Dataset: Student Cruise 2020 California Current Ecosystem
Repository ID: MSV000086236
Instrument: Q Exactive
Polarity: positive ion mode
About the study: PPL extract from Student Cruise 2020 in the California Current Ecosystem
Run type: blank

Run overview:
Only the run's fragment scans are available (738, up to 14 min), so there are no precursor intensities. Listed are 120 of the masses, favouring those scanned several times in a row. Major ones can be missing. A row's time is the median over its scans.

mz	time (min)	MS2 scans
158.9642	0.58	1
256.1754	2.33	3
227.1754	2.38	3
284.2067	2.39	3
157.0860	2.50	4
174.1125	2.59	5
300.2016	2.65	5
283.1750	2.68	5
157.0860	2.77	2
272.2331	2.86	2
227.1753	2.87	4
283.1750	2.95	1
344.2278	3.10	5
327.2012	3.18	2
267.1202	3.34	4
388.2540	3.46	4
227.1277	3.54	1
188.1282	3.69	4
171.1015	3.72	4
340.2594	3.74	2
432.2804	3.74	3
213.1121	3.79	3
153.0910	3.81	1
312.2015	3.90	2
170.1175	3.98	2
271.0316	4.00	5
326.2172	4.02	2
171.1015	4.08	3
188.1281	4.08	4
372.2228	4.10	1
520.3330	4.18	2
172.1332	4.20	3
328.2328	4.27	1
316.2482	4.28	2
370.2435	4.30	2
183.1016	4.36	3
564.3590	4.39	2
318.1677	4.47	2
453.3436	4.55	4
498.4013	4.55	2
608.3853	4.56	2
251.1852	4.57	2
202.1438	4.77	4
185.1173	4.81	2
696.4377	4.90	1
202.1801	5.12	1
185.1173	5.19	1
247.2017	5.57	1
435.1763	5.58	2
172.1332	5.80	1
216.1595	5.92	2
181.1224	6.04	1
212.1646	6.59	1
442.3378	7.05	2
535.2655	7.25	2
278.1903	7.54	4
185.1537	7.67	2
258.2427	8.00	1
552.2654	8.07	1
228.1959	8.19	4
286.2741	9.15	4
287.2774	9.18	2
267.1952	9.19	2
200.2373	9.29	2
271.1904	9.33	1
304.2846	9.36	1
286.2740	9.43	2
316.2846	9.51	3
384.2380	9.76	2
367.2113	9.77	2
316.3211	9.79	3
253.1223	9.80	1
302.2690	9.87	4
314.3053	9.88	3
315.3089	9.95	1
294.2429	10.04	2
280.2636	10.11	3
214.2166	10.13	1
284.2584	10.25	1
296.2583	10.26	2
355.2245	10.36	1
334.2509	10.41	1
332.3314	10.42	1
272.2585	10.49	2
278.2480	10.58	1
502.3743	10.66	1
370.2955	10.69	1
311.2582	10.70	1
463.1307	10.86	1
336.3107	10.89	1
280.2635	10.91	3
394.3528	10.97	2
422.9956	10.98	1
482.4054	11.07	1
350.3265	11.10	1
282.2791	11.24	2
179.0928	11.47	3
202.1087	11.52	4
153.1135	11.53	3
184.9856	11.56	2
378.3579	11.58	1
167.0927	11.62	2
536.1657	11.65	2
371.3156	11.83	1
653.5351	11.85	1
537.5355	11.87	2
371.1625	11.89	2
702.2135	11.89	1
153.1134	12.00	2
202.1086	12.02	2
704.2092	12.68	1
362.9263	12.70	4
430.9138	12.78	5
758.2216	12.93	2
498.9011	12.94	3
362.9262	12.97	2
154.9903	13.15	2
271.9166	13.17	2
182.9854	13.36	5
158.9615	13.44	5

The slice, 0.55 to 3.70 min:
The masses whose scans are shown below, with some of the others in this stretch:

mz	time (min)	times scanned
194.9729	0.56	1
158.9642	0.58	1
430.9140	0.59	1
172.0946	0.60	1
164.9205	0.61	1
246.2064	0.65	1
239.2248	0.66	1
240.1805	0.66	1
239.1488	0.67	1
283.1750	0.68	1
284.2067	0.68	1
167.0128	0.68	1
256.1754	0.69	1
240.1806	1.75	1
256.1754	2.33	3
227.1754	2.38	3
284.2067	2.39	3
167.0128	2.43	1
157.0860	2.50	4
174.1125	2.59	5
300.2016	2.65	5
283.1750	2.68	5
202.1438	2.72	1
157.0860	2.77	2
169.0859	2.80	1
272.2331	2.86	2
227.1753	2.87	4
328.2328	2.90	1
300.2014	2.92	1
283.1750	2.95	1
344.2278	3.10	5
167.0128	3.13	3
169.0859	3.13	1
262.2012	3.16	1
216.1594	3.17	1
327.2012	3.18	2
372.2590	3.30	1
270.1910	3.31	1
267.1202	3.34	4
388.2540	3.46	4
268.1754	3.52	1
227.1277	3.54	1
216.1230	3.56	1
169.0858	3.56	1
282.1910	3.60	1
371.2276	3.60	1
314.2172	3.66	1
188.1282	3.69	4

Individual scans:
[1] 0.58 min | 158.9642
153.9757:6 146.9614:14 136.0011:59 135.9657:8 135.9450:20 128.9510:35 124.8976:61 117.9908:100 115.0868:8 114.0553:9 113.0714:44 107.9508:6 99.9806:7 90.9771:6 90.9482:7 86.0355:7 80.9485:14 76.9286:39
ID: Reads as salt cluster ion. A better scan would help confirm this. (p = 0.78)

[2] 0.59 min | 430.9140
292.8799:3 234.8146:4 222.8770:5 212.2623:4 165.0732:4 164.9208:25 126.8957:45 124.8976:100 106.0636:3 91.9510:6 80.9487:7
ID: Reads as salt cluster ion. (p = 0.80)

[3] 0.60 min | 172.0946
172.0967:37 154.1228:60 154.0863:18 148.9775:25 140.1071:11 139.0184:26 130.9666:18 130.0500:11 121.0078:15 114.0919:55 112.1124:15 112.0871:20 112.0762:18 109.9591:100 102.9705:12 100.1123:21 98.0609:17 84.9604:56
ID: Fragments with one fitting formula: 112.0871 C5H10N3+, 100.1123 C6H14N+.

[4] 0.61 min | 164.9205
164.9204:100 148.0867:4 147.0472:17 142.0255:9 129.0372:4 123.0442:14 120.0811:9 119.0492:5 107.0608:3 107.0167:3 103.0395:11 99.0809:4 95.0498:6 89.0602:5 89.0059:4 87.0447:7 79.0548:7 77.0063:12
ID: Unassigned.

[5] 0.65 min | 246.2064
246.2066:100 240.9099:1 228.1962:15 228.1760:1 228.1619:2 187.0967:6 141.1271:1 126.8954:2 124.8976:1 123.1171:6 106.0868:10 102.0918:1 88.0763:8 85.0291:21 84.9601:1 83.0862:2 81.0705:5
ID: Likely formula C13H27NO3 ([M+H]+, ion C13H28NO3+). (p = 0.72).
Annotated peaks:
  m/z 246.2066 precursor
  m/z 228.1962 C13H26NO2+
  m/z 141.1271 C9H17O+
  m/z 123.1171 C9H15+
  m/z 106.0868 C4H12NO2+
  m/z 102.0918 C5H12NO+
  m/z 88.0763 C4H10NO+
  m/z 85.0291 C4H5O2+
  m/z 83.0862 C6H11+
  m/z 81.0705 C6H9+

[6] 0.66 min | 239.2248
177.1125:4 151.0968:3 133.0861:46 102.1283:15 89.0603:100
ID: Fragments with one fitting formula: 102.1283 C6H16N+.

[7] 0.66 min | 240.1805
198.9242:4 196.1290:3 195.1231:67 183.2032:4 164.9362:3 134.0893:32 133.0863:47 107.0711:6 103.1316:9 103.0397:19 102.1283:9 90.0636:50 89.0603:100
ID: [M+NH4]+ of C10H22O5, probably 3,6,9,12-Tetraoxatetradecan-1-ol, CCOCCOCCOCCOCCO. (p = 0.74).
Annotated peaks:
  m/z 195.1231 C8H19O5+
  m/z 107.0711 C4H11O3+
  m/z 103.0397 C4H7O3+
  m/z 89.0603 C4H9O2+
Possible structures for C10H22O5 [M+NH4]+ (probability):
  74% 3,6,9,12-Tetraoxatetradecan-1-ol, CCOCCOCCOCCOCCO
  26% not listed

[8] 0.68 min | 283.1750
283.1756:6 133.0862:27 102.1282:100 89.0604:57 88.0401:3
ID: Ion formula probably C12H27O7+. This ion alone may not settle the call. Much of the strong signal is not assigned to this ion.

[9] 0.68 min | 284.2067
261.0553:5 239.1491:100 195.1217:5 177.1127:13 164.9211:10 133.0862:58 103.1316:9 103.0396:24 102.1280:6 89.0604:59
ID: Likely formula C12H26O6 ([M+NH4]+, ion C12H30NO6+). (p = 0.90). Class: Organooxygen compounds.
Annotated peaks:
  m/z 239.1491 C10H23O6+
  m/z 133.0862 C6H13O3+
  m/z 103.0396 C4H7O3+
  m/z 89.0604 C4H9O2+
Possible structures for C12H26O6 [M+NH4]+ (probability):
  33% 3,6,9,12,15-Pentaoxaheptadecan-1-ol, CCOCCOCCOCCOCCOCCO
  67% not listed

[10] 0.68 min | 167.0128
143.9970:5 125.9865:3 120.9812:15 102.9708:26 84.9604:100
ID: Reads as inorganic or metal-containing ion. (p = 0.80)

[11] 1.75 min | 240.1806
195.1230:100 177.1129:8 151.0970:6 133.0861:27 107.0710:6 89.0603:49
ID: [M+NH4]+ of C10H22O5, probably 3,6,9,12-Tetraoxatetradecan-1-ol, CCOCCOCCOCCOCCO. (p = 0.73). Class: Organooxygen compounds.
Annotated peaks:
  m/z 195.1230 C8H19O5+
  m/z 177.1129 C8H17O4+
  m/z 151.0970 C6H15O4+
  m/z 107.0710 C4H11O3+
  m/z 89.0603 C4H9O2+
Possible structures for C10H22O5 [M+NH4]+ (probability):
  73% 3,6,9,12-Tetraoxatetradecan-1-ol, CCOCCOCCOCCOCCO
  27% not listed

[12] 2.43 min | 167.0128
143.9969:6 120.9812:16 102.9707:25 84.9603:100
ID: Reads as inorganic or metal-containing ion. (p = 0.80)

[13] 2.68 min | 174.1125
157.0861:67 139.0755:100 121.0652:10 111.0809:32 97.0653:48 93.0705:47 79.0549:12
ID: Likely formula C8H12O3 ([M+NH4]+, ion C8H16NO3+). (p = 0.93).
Annotated peaks:
  m/z 157.0861 C8H13O3+
  m/z 139.0755 C8H11O2+
  m/z 121.0652 C8H9O+
  m/z 111.0809 C7H11O+
  m/z 97.0653 C6H9O+
  m/z 93.0705 C7H9+
  m/z 79.0549 C6H7+

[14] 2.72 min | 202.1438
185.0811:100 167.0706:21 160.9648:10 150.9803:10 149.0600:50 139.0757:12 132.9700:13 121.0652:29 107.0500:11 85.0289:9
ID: Ion formula probably C10H20NO3+. This spectrum alone may not be enough to confirm it. Much of the strong signal is not assigned to this ion.

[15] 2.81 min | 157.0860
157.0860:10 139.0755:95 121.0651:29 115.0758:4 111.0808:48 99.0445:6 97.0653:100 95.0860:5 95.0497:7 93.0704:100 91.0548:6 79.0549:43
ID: The ion is C8H13O3+. (p = 1.00).
Annotated peaks:
  m/z 157.0860 precursor
  m/z 139.0755 C8H11O2+
  m/z 121.0651 C8H9O+
  m/z 111.0808 C7H11O+
  m/z 99.0445 C5H7O2+
  m/z 97.0653 C6H9O+
  m/z 95.0860 C7H11+
  m/z 95.0497 C6H7O+
  m/z 93.0704 C7H9+
  m/z 91.0548 C7H7+
  m/z 79.0549 C6H7+

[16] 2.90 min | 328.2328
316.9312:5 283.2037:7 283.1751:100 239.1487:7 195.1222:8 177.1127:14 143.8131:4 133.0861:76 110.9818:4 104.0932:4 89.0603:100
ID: Tentatively CCOCCOCCOCCOCCOCCOCCO (C14H30O7, [M+NH4]+). (p = 0.63). Class: Organooxygen compounds.
Annotated peaks:
  m/z 283.1751 C12H27O7+
  m/z 177.1127 C8H17O4+
  m/z 133.0861 C6H13O3+
  m/z 89.0603 C4H9O2+
Possible structures for C14H30O7 [M+NH4]+ (probability):
  63% CCOCCOCCOCCOCCOCCOCCO
  37% not listed

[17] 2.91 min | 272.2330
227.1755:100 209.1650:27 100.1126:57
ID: Tentative formulas, best first: C14H30N3O2+, score 0.73. Top candidate: [M+H]+ of C14H29N3O2. Under C14H30N3O2+: peaks explained: 227.1755 C12H23N2O2+, 209.1650 C12H21N2O+, 100.1126 C6H14N+. Precursor loses C2H7N to 227.1755.

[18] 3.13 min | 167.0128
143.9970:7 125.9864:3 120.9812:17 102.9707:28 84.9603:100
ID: Reads as inorganic or metal-containing ion. (p = 0.80)

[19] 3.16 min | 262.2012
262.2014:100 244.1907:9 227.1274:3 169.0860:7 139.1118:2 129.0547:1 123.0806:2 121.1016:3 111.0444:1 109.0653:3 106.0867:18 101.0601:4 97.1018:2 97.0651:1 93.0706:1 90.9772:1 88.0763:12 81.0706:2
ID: Likely formula C13H27NO4 ([M+H]+, ion C13H28NO4+). (p = 0.84). Class: Fatty Acyls.
Annotated peaks:
  m/z 262.2014 precursor
  m/z 244.1907 C13H26NO3+
  m/z 139.1118 C9H15O+
  m/z 129.0547 C6H9O3+
  m/z 123.0806 C8H11O+
  m/z 121.1016 C9H13+
  m/z 111.0444 C6H7O2+
  m/z 109.0653 C7H9O+
  m/z 106.0867 C4H12NO2+
  m/z 101.0601 C5H9O2+
  m/z 97.1018 C7H13+
  m/z 97.0651 C6H9O+
  m/z 88.0763 C4H10NO+
  m/z 81.0706 C6H9+

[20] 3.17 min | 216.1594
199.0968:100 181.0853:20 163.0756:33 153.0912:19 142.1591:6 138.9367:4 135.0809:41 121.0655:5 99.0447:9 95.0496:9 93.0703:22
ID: Ion formula probably C11H22NO3+. Much of the strong signal is not assigned to this ion.

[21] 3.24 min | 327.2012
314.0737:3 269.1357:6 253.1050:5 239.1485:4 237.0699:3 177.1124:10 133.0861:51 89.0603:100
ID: heptaethylene glycol, OCCOCCOCCOCCOCCOCCOCCO; C14H30O8, [M+H]+. No standard was run. (p = 0.95). Class: Organooxygen compounds.
Annotated peaks:
  m/z 177.1124 C8H17O4+
  m/z 133.0861 C6H13O3+
  m/z 89.0603 C4H9O2+
Possible structures for C14H30O8 [M+H]+ (probability):
  95% heptaethylene glycol, OCCOCCOCCOCCOCCOCCOCCO
  5% not listed

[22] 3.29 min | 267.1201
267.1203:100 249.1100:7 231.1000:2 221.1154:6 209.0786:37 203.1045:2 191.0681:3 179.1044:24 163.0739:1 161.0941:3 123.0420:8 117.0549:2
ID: Likely formula C12H20O5 ([M+Na]+, ion C12H20NaO5+). (p = 0.90).
Annotated peaks:
  m/z 267.1203 precursor
  m/z 249.1100 C12H18NaO4+
  m/z 221.1154 C11H18NaO3+
  m/z 209.0786 C9H14NaO4+
  m/z 203.1045 C11H16NaO2+
  m/z 191.0681 C9H12NaO3+
  m/z 179.1044 C9H16NaO2+
  m/z 161.0941 C9H14NaO+
  m/z 123.0420 C5H8NaO2+
  m/z 117.0549 C5H9O3+

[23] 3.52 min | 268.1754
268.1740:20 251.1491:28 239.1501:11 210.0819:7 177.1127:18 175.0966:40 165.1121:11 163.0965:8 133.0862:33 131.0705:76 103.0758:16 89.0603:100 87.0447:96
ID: Likely formula C11H22O6 ([M+NH4]+, ion C11H26NO6+). (p = 0.95).
Annotated peaks:
  m/z 268.1740 precursor
  m/z 251.1491 C11H23O6+
  m/z 239.1501 C10H23O6+
  m/z 177.1127 C8H17O4+
  m/z 175.0966 C8H15O4+
  m/z 165.1121 C7H17O4+
  m/z 163.0965 C7H15O4+
  m/z 133.0862 C6H13O3+
  m/z 131.0705 C6H11O3+
  m/z 103.0758 C5H11O2+
  m/z 89.0603 C4H9O2+
  m/z 87.0447 C4H7O2+
Possible structures for C11H22O6 [M+NH4]+ (probability):
  22% COCCOCCOCCOCCOCC=O
  14% methyl 3-[2-[2-(2-methoxyethoxy)ethoxy]ethoxy]propanoate, COCCOCCOCCOCCC(=O)OC
  64% not listed

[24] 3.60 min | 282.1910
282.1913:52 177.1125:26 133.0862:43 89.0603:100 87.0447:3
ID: [M+NH4]+ of C12H24O6, probably 18-Crown-6, C1COCCOCCOCCOCCOCCO1. (p = 0.79).
Annotated peaks:
  m/z 282.1913 precursor
  m/z 177.1125 C8H17O4+
  m/z 133.0862 C6H13O3+
  m/z 89.0603 C4H9O2+
Possible structures for C12H24O6 [M+NH4]+ (probability):
  79% 18-Crown-6, C1COCCOCCOCCOCCOCCO1
  21% not listed

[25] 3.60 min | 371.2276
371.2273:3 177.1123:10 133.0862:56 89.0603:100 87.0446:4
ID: The ion is C16H35O9+. (p = 0.99). Class: Organooxygen compounds.
Annotated peaks:
  m/z 371.2273 precursor
  m/z 177.1123 C8H17O4+
  m/z 133.0862 C6H13O3+
  m/z 89.0603 C4H9O2+

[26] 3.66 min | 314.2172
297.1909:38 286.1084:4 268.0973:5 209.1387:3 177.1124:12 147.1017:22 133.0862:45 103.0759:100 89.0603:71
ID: [M+NH4]+ of C13H28O7, probably hexaethylene glycol monomethyl ether, COCCOCCOCCOCCOCCOCCO. (p = 0.80). Class: Organooxygen compounds.
Annotated peaks:
  m/z 297.1909 C13H29O7+
  m/z 147.1017 C7H15O3+
  m/z 133.0862 C6H13O3+
  m/z 103.0759 C5H11O2+
  m/z 89.0603 C4H9O2+
Possible structures for C13H28O7 [M+NH4]+ (probability):
  80% hexaethylene glycol monomethyl ether, COCCOCCOCCOCCOCCOCCO
  20% not listed

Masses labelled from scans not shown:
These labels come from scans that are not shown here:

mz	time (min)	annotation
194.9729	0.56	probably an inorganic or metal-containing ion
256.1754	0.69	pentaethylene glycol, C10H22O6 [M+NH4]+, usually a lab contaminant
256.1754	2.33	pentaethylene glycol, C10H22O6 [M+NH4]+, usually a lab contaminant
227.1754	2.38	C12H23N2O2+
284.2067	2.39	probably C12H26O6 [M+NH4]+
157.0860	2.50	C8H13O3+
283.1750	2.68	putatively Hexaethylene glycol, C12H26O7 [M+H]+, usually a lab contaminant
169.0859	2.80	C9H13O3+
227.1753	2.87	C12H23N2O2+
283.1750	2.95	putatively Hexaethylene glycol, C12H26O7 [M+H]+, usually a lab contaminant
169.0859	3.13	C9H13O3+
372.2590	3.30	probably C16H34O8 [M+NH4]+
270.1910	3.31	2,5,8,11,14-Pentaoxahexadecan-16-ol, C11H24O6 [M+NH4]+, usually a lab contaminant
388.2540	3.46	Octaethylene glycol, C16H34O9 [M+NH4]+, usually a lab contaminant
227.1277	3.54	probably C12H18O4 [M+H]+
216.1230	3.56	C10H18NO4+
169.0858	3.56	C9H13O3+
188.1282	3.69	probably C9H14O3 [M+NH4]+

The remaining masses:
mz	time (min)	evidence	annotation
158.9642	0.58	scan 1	probably a salt cluster ion
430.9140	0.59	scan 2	probably a salt cluster ion
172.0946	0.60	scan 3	unassigned
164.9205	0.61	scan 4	unassigned
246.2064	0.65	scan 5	probably C13H27NO3 [M+H]+
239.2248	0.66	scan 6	unassigned
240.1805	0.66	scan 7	likely 3,6,9,12-Tetraoxatetradecan-1-ol, C10H22O5 [M+NH4]+, usually a lab contaminant
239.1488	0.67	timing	probably [M+H]+ of the molecule that gives 256.1754 (pentaethylene glycol), usually a lab contaminant
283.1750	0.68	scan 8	tentatively C12H27O7+ (the spectrum may be mixed)
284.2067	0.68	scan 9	probably C12H26O6 [M+NH4]+
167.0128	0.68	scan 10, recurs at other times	probably an inorganic or metal-containing ion (perhaps background, or a peak's tail)
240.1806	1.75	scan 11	likely 3,6,9,12-Tetraoxatetradecan-1-ol, C10H22O5 [M+NH4]+, usually a lab contaminant
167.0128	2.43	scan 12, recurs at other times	probably an inorganic or metal-containing ion (perhaps background, or a peak's tail)
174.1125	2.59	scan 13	probably C8H12O3 [M+NH4]+
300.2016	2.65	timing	probably [M+NH4]+ of the molecule that gives 283.1750 (putatively Hexaethylene glycol), usually a lab contaminant
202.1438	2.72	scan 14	tentatively C10H20NO3+ (the spectrum may be mixed)
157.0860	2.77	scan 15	C8H13O3+
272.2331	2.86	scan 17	unassigned
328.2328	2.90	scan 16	tentatively CCOCCOCCOCCOCCOCCOCCO, C14H30O7 [M+NH4]+, usually a lab contaminant
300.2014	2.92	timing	probably [M+NH4]+ of the molecule that gives 283.1750 (putatively Hexaethylene glycol), usually a lab contaminant
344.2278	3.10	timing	probably [M+NH4]+ of the molecule that gives 327.2012 (heptaethylene glycol), usually a lab contaminant
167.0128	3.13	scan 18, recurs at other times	probably an inorganic or metal-containing ion (perhaps background, or a peak's tail)
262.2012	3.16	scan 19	probably C13H27NO4 [M+H]+
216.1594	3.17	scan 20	tentatively C11H22NO3+ (the spectrum may be mixed)
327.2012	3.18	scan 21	heptaethylene glycol, C14H30O8 [M+H]+, usually a lab contaminant
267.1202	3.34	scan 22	probably C12H20O5 [M+Na]+
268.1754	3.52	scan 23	probably C11H22O6 [M+NH4]+, in a PEG-type series, so probably a contaminant
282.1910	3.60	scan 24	likely 18-Crown-6, C12H24O6 [M+NH4]+, usually a lab contaminant
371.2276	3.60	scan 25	C16H35O9+
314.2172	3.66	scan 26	likely hexaethylene glycol monomethyl ether, C13H28O7 [M+NH4]+, usually a lab contaminant

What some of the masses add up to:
- At 0.69 min, 2 masses probably come from one molecule, pentaethylene glycol (C10H22O6), usually a lab contaminant: 256.1754 [M+NH4]+ and 239.1488 [M+H]+.
- At 2.68 min, 2 masses probably come from one molecule, putatively Hexaethylene glycol (C12H26O7), usually a lab contaminant: 283.1750 [M+H]+ and 300.2016 [M+NH4]+.
- At 2.95 min, 2 masses probably come from one molecule, putatively Hexaethylene glycol (C12H26O7), usually a lab contaminant: 283.1750 [M+H]+ and 300.2014 [M+NH4]+.
- At 3.18 min, 2 masses probably come from one molecule, heptaethylene glycol (C14H30O8), usually a lab contaminant: 327.2012 [M+H]+ and 344.2278 [M+NH4]+.